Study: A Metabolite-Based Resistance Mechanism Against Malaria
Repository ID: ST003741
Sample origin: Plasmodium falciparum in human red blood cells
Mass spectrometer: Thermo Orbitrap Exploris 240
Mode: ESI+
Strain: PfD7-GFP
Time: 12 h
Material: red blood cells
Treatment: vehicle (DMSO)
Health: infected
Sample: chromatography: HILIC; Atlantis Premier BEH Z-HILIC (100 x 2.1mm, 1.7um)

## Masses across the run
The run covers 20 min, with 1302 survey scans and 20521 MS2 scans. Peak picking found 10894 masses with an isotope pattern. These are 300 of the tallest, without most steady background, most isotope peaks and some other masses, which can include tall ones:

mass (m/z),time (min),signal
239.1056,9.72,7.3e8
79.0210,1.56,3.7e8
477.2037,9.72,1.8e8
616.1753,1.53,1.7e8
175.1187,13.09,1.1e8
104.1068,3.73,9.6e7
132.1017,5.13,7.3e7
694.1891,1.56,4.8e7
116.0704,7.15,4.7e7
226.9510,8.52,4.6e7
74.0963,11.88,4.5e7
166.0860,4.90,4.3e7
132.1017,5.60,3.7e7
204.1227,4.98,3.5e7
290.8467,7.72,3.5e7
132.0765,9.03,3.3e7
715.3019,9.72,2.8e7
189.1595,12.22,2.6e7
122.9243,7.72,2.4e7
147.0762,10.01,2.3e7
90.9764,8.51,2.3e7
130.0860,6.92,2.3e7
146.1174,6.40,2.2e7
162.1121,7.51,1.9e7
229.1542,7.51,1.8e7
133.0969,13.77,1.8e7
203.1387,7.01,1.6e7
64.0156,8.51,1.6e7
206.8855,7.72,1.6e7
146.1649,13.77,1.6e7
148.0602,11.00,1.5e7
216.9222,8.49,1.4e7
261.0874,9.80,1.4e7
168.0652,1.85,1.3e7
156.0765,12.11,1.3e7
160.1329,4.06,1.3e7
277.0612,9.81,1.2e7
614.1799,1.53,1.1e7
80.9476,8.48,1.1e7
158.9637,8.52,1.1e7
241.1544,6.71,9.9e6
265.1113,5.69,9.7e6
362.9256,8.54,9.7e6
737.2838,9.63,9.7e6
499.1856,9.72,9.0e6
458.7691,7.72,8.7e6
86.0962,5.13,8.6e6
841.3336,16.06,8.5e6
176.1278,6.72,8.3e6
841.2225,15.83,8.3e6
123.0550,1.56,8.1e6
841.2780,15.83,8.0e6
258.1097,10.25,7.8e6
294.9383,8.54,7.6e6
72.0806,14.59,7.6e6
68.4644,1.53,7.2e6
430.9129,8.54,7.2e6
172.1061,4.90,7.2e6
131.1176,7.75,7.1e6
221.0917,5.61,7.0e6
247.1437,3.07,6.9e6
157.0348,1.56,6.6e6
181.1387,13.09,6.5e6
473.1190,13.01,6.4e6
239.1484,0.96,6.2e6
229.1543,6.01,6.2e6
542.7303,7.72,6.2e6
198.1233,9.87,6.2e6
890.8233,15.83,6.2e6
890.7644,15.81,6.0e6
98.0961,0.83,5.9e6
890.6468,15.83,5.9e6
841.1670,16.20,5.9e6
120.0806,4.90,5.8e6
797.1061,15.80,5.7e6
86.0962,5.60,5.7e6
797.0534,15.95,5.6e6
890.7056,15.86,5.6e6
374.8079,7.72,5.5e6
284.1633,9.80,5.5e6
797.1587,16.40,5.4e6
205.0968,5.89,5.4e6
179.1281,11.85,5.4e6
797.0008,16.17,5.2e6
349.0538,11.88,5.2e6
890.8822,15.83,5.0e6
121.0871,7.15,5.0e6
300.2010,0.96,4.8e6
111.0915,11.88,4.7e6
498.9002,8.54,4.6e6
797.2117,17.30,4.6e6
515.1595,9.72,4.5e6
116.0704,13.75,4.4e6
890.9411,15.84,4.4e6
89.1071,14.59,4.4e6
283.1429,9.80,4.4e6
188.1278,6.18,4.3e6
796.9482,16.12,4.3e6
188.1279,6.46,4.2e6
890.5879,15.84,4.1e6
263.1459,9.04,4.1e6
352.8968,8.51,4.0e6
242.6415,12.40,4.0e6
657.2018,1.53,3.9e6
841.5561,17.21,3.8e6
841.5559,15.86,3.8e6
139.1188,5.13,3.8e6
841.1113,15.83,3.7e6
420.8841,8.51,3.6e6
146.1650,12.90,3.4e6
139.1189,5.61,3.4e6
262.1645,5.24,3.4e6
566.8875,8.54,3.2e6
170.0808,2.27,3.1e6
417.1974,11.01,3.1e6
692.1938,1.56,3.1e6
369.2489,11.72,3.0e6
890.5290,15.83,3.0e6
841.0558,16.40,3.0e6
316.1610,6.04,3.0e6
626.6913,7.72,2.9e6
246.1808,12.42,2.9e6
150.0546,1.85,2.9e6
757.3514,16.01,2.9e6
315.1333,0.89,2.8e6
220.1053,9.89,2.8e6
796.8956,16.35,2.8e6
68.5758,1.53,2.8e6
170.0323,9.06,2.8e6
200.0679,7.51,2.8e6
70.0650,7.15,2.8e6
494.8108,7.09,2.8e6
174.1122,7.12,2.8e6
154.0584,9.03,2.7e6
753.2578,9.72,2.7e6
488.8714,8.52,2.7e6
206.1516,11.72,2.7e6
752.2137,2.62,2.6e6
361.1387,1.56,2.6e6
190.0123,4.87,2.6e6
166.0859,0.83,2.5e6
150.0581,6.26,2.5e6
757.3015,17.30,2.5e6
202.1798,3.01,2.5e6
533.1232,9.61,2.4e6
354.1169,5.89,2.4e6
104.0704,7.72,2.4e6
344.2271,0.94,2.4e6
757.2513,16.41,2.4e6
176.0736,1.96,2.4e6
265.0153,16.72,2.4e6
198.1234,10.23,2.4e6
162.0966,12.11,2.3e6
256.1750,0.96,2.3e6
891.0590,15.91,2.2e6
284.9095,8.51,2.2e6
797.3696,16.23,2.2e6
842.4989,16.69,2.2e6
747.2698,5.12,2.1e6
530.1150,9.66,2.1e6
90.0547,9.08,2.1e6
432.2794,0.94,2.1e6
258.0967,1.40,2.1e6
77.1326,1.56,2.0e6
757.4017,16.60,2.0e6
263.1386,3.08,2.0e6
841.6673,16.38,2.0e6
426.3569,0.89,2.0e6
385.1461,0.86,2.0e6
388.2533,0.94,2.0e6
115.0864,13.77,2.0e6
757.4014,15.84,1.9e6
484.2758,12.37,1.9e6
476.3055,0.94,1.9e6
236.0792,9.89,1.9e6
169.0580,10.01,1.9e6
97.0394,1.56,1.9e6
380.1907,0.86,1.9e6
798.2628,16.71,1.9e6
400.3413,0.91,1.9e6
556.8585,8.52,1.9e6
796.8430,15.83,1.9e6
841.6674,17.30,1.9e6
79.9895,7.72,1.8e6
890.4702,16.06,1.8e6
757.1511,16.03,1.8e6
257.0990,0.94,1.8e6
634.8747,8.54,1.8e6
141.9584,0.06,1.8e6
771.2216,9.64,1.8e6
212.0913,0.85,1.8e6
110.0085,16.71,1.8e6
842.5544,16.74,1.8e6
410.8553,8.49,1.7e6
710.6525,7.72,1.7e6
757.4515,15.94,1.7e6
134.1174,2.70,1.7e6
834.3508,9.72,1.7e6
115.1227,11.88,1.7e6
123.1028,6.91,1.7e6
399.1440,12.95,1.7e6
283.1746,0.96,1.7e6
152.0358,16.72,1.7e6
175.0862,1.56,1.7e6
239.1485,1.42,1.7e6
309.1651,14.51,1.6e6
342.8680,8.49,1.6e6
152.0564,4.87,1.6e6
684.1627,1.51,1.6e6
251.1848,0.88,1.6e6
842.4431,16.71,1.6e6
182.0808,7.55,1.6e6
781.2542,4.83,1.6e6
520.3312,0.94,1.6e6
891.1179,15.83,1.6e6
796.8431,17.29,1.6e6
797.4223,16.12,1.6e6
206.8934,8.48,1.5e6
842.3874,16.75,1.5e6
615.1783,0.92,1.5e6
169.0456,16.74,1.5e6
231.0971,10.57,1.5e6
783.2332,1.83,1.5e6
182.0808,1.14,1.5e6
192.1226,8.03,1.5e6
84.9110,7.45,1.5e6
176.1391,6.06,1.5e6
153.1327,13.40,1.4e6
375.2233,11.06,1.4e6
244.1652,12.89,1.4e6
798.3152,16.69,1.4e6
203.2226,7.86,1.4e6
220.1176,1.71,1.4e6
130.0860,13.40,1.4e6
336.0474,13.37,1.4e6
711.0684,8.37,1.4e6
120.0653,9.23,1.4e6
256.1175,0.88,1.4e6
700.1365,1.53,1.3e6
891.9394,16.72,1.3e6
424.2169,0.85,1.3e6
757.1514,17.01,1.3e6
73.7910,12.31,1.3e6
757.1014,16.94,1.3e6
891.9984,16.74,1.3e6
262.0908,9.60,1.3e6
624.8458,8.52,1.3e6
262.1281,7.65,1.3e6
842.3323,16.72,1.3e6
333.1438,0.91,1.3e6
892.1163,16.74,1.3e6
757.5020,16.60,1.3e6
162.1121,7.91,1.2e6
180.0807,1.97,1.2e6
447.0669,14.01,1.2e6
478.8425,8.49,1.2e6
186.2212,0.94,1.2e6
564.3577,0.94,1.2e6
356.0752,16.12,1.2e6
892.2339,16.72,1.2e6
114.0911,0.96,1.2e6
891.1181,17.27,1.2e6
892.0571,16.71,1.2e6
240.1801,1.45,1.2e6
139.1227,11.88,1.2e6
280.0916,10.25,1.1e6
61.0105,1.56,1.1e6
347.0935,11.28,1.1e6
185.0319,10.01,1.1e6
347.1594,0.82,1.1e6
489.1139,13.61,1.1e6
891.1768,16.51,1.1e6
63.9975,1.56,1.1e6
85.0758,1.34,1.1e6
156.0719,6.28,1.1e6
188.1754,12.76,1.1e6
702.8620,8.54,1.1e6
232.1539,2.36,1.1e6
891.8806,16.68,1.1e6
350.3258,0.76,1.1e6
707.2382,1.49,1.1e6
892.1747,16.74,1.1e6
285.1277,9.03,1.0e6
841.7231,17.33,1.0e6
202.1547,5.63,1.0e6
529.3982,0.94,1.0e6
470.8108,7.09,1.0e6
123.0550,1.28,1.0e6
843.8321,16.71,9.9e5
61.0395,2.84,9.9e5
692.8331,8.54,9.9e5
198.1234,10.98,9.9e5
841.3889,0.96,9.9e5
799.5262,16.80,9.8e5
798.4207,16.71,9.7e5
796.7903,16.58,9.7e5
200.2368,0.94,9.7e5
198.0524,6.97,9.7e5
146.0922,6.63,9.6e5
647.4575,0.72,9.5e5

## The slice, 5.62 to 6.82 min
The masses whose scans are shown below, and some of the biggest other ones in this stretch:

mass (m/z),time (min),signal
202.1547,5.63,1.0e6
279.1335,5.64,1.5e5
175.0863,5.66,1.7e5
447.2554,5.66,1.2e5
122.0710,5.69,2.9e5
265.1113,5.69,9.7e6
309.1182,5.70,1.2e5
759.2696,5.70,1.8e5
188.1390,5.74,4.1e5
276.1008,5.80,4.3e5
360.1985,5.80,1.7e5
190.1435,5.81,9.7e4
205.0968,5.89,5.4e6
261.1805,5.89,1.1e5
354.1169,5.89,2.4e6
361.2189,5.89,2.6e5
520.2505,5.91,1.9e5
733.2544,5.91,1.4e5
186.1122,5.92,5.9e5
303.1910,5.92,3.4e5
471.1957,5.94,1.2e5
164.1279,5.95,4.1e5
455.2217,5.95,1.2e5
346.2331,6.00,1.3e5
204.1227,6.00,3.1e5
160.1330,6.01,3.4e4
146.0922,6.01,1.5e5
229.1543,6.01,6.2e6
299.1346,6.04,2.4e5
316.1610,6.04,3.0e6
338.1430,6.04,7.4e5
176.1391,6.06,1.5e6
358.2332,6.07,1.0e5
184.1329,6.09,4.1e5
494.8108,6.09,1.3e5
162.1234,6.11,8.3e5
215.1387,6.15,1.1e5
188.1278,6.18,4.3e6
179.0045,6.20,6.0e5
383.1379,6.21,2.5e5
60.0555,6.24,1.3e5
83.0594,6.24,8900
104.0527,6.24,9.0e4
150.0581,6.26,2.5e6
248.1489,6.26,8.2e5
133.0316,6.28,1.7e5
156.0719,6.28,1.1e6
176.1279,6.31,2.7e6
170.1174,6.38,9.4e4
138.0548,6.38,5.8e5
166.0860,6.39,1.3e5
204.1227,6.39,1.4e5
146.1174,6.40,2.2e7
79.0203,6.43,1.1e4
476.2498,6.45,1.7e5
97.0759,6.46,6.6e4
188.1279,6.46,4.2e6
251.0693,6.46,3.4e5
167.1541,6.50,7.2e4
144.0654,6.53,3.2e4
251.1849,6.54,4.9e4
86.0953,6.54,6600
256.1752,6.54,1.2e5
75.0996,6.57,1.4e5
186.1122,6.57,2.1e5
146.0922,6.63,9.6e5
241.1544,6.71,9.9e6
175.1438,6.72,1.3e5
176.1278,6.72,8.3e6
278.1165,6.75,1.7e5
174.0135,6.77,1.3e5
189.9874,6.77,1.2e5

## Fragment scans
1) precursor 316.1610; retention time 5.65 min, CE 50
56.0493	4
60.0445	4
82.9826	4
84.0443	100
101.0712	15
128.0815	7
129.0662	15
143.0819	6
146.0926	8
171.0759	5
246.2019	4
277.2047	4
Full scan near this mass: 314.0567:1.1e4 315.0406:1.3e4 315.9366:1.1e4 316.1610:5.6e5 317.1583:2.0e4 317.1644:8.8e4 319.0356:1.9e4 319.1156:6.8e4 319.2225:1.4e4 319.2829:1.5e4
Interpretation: [M+H]+ of C12H21N5O5; probably N2-Acetyl-glutaminyl-glutamamide, CC(=O)NC(CCC(N)=O)C(=O)NC(CCC(N)=O)C(N)=O or a near isomer. Confidence 0.78.
Fragment ions: 171.0759: C7H11N2O3+ | 146.0926: C5H12N3O2+ | 143.0819: C6H11N2O2+ | 129.0662: C5H9N2O2+ | 128.0815: C5H10N3O+ | 101.0712: C4H9N2O+ | 84.0443: C4H6NO+ | 60.0445: C2H6NO+

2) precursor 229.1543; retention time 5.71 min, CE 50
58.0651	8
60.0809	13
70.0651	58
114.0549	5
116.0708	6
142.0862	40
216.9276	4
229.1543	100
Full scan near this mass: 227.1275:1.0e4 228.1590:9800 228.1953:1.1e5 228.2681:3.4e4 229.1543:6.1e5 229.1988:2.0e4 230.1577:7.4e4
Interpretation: [M]+ of C11H21N2O3; best candidate, uncertain: Tmap, CC(C(=O)N1CCCC1C(=O)[O-])[N+](C)(C)C. Confidence 0.69.
Fragment ions: 229.1543: C11H21N2O3+ precursor | 142.0862: C7H12NO2+ | 116.0708: C5H10NO2+ | 114.0549: C5H8NO2+ | 70.0651: C4H8N+ | 60.0809: C3H10N+ | 58.0651: C3H8N+
Ranked candidates for C11H20N2O3 [M]+: Tmap, CC(C(=O)N1CCCC1C(=O)[O-])[N+](C)(C)C (69%) | none of these (31%)

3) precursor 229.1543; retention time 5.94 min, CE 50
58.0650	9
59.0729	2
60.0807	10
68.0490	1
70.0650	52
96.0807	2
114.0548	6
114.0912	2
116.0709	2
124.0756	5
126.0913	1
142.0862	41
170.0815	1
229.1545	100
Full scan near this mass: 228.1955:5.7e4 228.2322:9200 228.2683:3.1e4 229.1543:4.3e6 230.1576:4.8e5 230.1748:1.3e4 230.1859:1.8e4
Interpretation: [M]+ of C11H21N2O3; best candidate, uncertain: Tmap, CC(C(=O)N1CCCC1C(=O)[O-])[N+](C)(C)C. Confidence 0.70.
Fragment ions: 229.1545: C11H21N2O3+ precursor | 142.0862: C7H12NO2+ | 124.0756: C7H10NO+ | 114.0912: C6H12NO+ | 114.0548: C5H8NO2+ | 96.0807: C6H10N+ | 70.0650: C4H8N+ | 60.0807: C3H10N+ | 58.0650: C3H8N+
Ranked candidates for C11H20N2O3 [M]+: Tmap, CC(C(=O)N1CCCC1C(=O)[O-])[N+](C)(C)C (70%) | none of these (30%)

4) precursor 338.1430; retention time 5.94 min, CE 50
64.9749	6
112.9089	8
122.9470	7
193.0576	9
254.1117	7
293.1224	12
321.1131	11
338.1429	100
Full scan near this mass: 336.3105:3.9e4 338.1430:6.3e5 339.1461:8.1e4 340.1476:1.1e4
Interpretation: This mass peaks at the same time as that of scan 1, and the two masses fit one molecule, C12H21N5O5, as [M+H]+ there and [M+Na]+ here. That would make the ion C12H21N5NaO5+.

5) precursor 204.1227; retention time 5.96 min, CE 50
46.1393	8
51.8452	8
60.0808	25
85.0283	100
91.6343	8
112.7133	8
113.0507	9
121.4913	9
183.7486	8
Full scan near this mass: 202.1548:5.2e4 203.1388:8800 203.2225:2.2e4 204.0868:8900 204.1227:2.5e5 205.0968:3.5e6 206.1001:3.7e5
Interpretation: Ion formula C9H18NO4+; adduct and structure open. Confidence 1.00.
Fragment ions: 85.0283: C4H5O2+ | 60.0808: C3H10N+

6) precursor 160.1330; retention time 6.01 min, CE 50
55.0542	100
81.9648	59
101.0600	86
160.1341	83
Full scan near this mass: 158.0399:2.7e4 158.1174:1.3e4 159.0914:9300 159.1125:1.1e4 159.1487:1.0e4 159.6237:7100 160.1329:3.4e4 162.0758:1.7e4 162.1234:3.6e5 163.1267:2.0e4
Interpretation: Ion formula C8H18NO2+; adduct and structure open. Confidence 1.00.
Fragment ions: 160.1341: C8H18NO2+ precursor | 101.0600: C5H9O2+ | 55.0542: C4H7+

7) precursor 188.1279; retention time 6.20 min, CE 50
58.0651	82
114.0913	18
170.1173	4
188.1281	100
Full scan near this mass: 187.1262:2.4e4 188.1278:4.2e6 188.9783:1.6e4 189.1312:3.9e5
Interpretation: Ion formula C9H18NO3+; adduct and structure open. Confidence 0.99.
Fragment ions: 188.1281: C9H18NO3+ precursor | 170.1173: C9H16NO2+ | 114.0913: C6H12NO+ | 58.0651: C3H8N+

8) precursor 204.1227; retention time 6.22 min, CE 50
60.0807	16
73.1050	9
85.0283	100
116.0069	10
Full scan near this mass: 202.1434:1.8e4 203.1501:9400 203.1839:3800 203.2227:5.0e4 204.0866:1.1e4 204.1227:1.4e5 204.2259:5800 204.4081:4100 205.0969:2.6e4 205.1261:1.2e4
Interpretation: Ion formula C9H18NO4+; adduct and structure open. Confidence 1.00.
Fragment ions: 85.0283: C4H5O2+ | 60.0807: C3H10N+

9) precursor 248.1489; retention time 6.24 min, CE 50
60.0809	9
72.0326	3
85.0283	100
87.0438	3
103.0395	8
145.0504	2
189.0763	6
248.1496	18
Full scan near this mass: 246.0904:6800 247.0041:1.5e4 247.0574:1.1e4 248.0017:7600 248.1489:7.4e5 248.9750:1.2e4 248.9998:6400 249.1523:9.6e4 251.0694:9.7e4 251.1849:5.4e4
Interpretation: Level 3: CAR 4:0;O | C11H21NO5 | [M+H]+.
Fragment ions: 248.1496: C11H22NO5+ precursor | 189.0763: C8H13O5+ | 103.0395: C4H7O3+ | 85.0283: C4H5O2+ | 60.0809: C3H10N+

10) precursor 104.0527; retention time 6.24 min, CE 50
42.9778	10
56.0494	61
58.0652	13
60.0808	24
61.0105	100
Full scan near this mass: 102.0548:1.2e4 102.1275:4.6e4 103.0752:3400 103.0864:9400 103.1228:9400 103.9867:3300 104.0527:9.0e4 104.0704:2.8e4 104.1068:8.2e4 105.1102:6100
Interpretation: Ion formula C4H10NS+; adduct and structure open. May be an in-source fragment. Confidence 1.00.
Fragment ions: 61.0105: C2H5S+ | 60.0808: C3H10N+ | 58.0652: C3H8N+ | 56.0494: C3H6N+

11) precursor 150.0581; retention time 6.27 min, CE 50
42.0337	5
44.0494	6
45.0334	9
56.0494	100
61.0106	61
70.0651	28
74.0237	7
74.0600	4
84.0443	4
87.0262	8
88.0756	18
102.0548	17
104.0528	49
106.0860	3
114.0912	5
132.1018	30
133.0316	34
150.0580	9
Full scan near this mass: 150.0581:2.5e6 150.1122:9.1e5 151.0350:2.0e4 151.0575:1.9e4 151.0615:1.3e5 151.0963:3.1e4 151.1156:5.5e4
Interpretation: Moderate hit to Methionine, CSCCC(N)C(=O)O; C5H11NO2S as [M+H]+. The formula is firmer than the structure.
Fragment ions: 150.0580: C5H12NO2S+ precursor | 133.0316: C5H9O2S+ | 104.0528: C4H10NS+ | 102.0548: C4H8NO2+ | 87.0262: C4H7S+ | 84.0443: C4H6NO+ | 70.0651: C4H8N+ | 61.0106: C2H5S+ | 56.0494: C3H6N+ | 44.0494: C2H6N+

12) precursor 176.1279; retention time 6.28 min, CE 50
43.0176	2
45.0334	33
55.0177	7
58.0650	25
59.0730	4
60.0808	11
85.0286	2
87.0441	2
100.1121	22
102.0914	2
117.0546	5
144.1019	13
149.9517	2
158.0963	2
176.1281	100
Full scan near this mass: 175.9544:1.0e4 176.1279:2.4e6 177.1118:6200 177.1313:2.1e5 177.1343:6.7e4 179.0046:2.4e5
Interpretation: Ion formula C8H18NO3+; adduct and structure open. Confidence 0.99.
Fragment ions: 176.1281: C8H18NO3+ precursor | 144.1019: C7H14NO2+ | 117.0546: C5H9O3+ | 102.0914: C5H12NO+ | 100.1121: C6H14N+ | 87.0441: C4H7O2+ | 85.0286: C4H5O2+ | 60.0808: C3H10N+ | 58.0650: C3H8N+ | 55.0177: C3H3O+ | 45.0334: C2H5O+ | 43.0176: C2H3O+

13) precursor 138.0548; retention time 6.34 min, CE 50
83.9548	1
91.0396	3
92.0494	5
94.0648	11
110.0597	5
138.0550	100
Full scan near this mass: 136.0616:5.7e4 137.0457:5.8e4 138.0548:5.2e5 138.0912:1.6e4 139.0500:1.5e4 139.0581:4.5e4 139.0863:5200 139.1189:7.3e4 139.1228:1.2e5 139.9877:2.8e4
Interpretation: Ion formula C7H8NO2+; adduct and structure open. Confidence 1.00.
Fragment ions: 138.0550: C7H8NO2+ precursor | 110.0597: C6H8NO+ | 94.0648: C6H8N+ | 92.0494: C6H6N+

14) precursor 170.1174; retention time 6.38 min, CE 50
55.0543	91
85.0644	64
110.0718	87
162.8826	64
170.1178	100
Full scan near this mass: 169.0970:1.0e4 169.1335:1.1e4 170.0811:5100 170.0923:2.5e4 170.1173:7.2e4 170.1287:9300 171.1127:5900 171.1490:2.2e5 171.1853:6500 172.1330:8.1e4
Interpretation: Ion formula C9H16NO2+; adduct and structure open. Confidence 0.97.
Fragment ions: 170.1178: C9H16NO2+ precursor | 85.0644: C5H9O+ | 55.0543: C4H7+

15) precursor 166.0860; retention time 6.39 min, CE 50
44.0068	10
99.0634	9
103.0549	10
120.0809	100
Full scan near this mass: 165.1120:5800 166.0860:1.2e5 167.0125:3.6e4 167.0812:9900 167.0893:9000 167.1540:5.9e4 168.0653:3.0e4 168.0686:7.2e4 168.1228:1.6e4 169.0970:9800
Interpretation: Ion C9H12NO2+, likely [M+H]+ of C9H11NO2; structure open. Confidence 0.93.
Fragment ions: 120.0809: C8H10N+ | 103.0549: C8H7+
Ranked candidates for C9H11NO2 [M+H]+: Phenylalanine, NC(Cc1ccccc1)C(=O)O (37%) | none of these (63%)

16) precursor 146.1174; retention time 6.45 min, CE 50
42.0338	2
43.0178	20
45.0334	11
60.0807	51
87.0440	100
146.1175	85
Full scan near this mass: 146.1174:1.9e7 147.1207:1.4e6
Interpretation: Ion formula C7H16NO2+; adduct and structure open. Confidence 1.00.
Fragment ions: 146.1175: C7H16NO2+ precursor | 87.0440: C4H7O2+ | 60.0807: C3H10N+ | 45.0334: C2H5O+ | 43.0178: C2H3O+

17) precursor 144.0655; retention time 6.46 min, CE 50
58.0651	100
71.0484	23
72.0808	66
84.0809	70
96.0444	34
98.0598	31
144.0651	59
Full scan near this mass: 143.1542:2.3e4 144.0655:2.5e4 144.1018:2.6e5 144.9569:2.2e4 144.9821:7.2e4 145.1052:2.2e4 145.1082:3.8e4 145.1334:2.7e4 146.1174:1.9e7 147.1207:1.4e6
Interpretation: Ion formula C6H10NO3+; adduct and structure open. Confidence 1.00.
Fragment ions: 144.0651: C6H10NO3+ precursor | 98.0598: C5H8NO+ | 96.0444: C5H6NO+ | 72.0808: C4H10N+ | 71.0484: C4H7O+ | 58.0651: C3H8N+
Ranked candidates for C6H9NO3 [M+H]+: Trimethadione, CN1C(=O)OC(C)(C)C1=O (25%) | none of these (75%)

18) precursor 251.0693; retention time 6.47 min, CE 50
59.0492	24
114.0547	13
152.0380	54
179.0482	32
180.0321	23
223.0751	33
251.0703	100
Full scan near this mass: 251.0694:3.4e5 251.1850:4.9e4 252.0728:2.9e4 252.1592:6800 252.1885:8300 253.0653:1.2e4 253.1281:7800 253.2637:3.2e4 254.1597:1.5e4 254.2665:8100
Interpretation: Ion formula C8H15N2O5S+; adduct and structure open. Confidence 0.99.
Fragment ions: 251.0703: C8H15N2O5S+ precursor | 223.0751: C7H15N2O4S+ | 180.0321: C5H10NO4S+ | 179.0482: C5H11N2O3S+ | 152.0380: C4H10NO3S+ | 114.0547: C5H8NO2+ | 59.0492: C3H7O+

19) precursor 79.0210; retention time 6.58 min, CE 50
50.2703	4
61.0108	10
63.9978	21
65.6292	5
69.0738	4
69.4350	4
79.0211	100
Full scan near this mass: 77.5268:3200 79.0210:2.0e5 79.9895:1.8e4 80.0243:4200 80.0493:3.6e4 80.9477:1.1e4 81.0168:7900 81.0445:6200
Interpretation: [M+H]+ of C2H6OS; probably Dimethyl sulfoxide, C[S+](C)[O-] or a near isomer. Confidence 0.70.
Fragment ions: 79.0211: C2H7OS+ precursor | 61.0108: C2H5S+
Ranked candidates for C2H6OS [M+H]+: Dimethyl sulfoxide, C[S+](C)[O-] (34%) | 2-Mercaptoethanol, OCCS (13%) | CC[SH]=O (4%) | none of these (49%)

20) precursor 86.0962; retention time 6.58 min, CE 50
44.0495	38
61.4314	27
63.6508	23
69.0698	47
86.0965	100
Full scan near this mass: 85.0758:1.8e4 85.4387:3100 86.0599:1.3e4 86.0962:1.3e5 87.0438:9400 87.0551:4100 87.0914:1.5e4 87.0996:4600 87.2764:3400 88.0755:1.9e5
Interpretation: Ion formula C5H12N+; adduct and structure open. May be an in-source fragment. Confidence 1.00.
Fragment ions: 86.0965: C5H12N+ precursor | 69.0698: C5H9+ | 44.0495: C2H6N+

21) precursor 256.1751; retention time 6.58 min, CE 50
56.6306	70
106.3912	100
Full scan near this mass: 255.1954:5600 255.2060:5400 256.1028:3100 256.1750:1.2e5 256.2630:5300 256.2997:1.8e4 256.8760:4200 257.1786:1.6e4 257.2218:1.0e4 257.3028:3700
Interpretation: Tentative composition C10H26NO6+. Another ion of the same compound would help confirm this. Much of the strong signal is not assigned to this ion.

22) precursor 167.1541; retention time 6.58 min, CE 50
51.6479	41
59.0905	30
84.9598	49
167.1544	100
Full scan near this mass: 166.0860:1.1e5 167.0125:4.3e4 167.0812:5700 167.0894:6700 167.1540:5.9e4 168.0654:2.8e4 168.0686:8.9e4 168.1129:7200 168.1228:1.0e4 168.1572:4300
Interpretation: Tentative composition C10H19N2+. This scan alone may not settle the call. Much of the strong signal is not assigned to this ion. The spectrum may be mixed.

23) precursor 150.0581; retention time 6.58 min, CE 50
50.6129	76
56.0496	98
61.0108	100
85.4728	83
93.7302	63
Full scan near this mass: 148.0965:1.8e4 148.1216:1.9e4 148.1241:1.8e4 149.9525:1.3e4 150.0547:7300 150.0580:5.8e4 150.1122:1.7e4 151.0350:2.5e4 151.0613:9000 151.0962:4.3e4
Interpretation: Best structure, with high confidence: Methionine, CSCCC(N)C(=O)O (C5H11NO2S, [M+H]+). Much of the strong signal is not assigned to this ion.

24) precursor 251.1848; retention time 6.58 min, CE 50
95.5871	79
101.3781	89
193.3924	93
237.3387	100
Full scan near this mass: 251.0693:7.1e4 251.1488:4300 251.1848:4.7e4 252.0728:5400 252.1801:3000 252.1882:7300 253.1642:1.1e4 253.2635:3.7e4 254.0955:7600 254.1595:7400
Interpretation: Ion formula C12H27O5+; adduct and structure open. This scan alone may not settle the call. Much of the strong signal is not assigned to this ion. The spectrum may be mixed.

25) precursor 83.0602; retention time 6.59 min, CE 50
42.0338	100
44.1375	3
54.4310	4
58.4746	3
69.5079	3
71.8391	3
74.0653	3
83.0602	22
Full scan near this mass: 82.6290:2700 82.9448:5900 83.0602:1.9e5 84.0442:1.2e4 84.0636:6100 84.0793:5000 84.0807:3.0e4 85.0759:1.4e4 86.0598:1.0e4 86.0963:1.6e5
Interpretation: Ion formula C4H7N2+; adduct and structure open. This scan alone may not settle the call. Confidence 0.98.
Fragment ions: 83.0602: C4H7N2+ precursor | 42.0338: C2H4N+

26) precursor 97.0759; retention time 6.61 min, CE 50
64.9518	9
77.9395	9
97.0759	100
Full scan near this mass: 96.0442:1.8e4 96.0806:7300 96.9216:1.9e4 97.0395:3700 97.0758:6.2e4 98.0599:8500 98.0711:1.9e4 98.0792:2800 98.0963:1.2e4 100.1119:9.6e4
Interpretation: Tentative composition C5H9N2+. This scan alone may not settle the call.

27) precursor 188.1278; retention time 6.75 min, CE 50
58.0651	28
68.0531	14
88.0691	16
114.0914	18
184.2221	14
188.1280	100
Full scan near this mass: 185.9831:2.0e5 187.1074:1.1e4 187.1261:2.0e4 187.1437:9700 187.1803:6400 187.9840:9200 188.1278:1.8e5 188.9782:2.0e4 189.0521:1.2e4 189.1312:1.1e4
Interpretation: Ion C9H18NO3+, likely [M+H]+ of C9H17NO3; structure open. Confidence 0.76.
Fragment ions: 188.1280: C9H18NO3+ precursor | 114.0914: C6H12NO+ | 58.0651: C3H8N+
Ranked candidates for C9H17NO3 [M+H]+: 2,5-diethoxypyrrolidine-1-carbaldehyde, CCOC1CCC(OCC)N1C=O (26%) | ethyl 2-(cyclopropylamino)-3-methoxypropanoate, CCOC(=O)C(COC)NC1CC1 (3%) | none of these (71%)

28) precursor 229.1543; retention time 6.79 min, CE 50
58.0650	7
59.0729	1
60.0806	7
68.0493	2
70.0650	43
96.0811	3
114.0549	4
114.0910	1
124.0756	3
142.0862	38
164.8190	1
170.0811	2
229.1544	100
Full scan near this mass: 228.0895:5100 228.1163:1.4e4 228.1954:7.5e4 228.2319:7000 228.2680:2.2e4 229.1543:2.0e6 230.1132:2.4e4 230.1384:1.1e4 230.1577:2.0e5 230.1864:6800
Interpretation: [M]+ of C11H21N2O3; best candidate, uncertain: Tmap, CC(C(=O)N1CCCC1C(=O)[O-])[N+](C)(C)C. Confidence 0.70. Likely class: Carboxylic acids and derivatives.
Fragment ions: 229.1544: C11H21N2O3+ precursor | 142.0862: C7H12NO2+ | 124.0756: C7H10NO+ | 114.0549: C5H8NO2+ | 96.0811: C6H10N+ | 70.0650: C4H8N+ | 68.0493: C4H6N+ | 60.0806: C3H10N+ | 58.0650: C3H8N+
Ranked candidates for C11H20N2O3 [M]+: Tmap, CC(C(=O)N1CCCC1C(=O)[O-])[N+](C)(C)C (70%) | none of these (30%)

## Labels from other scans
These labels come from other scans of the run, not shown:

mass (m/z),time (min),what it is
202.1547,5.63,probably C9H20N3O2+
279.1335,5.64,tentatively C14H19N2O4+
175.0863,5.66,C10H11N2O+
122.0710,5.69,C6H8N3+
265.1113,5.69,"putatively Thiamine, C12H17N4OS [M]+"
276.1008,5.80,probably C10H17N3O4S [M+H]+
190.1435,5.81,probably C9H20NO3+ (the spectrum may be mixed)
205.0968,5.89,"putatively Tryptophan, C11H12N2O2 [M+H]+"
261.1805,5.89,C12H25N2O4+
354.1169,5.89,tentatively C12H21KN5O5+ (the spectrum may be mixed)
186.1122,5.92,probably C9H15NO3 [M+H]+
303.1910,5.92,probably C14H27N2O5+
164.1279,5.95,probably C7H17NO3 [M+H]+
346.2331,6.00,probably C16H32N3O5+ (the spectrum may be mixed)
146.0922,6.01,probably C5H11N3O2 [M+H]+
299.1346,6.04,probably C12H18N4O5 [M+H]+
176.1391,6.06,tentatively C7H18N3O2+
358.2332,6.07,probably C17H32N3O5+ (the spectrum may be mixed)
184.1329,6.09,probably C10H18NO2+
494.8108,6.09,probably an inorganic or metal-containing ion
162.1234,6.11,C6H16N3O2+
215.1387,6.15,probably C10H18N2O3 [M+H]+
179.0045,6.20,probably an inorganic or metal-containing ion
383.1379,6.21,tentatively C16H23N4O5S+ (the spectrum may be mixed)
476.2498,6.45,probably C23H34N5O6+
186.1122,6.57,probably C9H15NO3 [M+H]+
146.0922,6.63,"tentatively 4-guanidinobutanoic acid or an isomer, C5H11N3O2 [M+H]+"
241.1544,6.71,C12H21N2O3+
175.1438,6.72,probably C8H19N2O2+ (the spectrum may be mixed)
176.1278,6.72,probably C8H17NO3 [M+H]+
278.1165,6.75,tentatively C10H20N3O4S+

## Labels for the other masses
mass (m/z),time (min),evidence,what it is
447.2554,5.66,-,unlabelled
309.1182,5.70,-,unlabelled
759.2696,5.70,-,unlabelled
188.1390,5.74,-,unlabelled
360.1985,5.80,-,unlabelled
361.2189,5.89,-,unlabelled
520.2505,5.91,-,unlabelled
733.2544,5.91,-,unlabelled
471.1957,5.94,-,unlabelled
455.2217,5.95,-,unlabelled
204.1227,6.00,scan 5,C9H18NO4+
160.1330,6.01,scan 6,C8H18NO2+
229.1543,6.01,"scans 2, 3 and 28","tentatively Tmap, C11H21N2O3 [M]+"
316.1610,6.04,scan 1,"likely N2-Acetyl-glutaminyl-glutamamide or an isomer, C12H21N5O5 [M+H]+"
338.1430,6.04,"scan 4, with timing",probably [M+Na]+ of the molecule that gives 316.1610 (likely N2-Acetyl-glutaminyl-glutamamide or an isomer)
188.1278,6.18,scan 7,C9H18NO3+
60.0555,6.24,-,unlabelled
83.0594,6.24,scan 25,probably C4H7N2+
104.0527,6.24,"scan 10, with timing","C4H10NS+, probably an in-source fragment of the molecule that gives 150.0581 (likely Methionine)"
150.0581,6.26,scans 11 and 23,"likely Methionine, C5H11NO2S [M+H]+ (the spectrum may be mixed)"
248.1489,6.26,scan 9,"CAR 4:0;O, C11H21NO5 [M+H]+"
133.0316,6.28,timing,probably [M+H-NH3]+ of the molecule that gives 150.0581 (likely Methionine)
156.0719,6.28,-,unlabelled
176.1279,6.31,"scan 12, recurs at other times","C8H18NO3+ (perhaps background, or a peak's tail)"
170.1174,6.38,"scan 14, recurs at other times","C9H16NO2+ (perhaps background, or a peak's tail)"
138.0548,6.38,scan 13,C7H8NO2+
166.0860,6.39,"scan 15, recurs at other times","probably C9H11NO2 [M+H]+ (perhaps background, or a peak's tail)"
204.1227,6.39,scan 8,C9H18NO4+
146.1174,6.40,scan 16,C7H16NO2+
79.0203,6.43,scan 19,"likely Dimethyl sulfoxide or an isomer, C2H6OS [M+H]+, usually a lab contaminant"
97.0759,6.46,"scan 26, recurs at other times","tentatively C5H9N2+ (perhaps background, or a peak's tail)"
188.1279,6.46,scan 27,probably C9H17NO3 [M+H]+
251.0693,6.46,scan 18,C8H15N2O5S+
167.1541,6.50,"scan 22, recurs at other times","tentatively C10H19N2+ (the spectrum may be mixed) (perhaps background, or a peak's tail)"
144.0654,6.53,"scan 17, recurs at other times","C6H10NO3+ (perhaps background, or a peak's tail)"
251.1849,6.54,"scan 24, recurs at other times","probably C12H27O5+ (the spectrum may be mixed) (perhaps background, or a peak's tail)"
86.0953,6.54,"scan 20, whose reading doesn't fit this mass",unlabelled
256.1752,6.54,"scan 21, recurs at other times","tentatively C10H26NO6+ (the spectrum may be mixed) (perhaps background, or a peak's tail)"
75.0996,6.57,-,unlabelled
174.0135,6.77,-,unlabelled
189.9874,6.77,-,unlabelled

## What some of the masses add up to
- At 6.04 min, 2 masses probably come from one molecule, likely N2-Acetyl-glutaminyl-glutamamide or an isomer (C12H21N5O5): 316.1610 [M+H]+ and 338.1430 [M+Na]+.
- At 6.26 min, 3 masses probably come from one molecule, likely Methionine (C5H11NO2S): 150.0581 [M+H]+, 133.0316 [M+H-NH3]+ and 104.0527 fragment.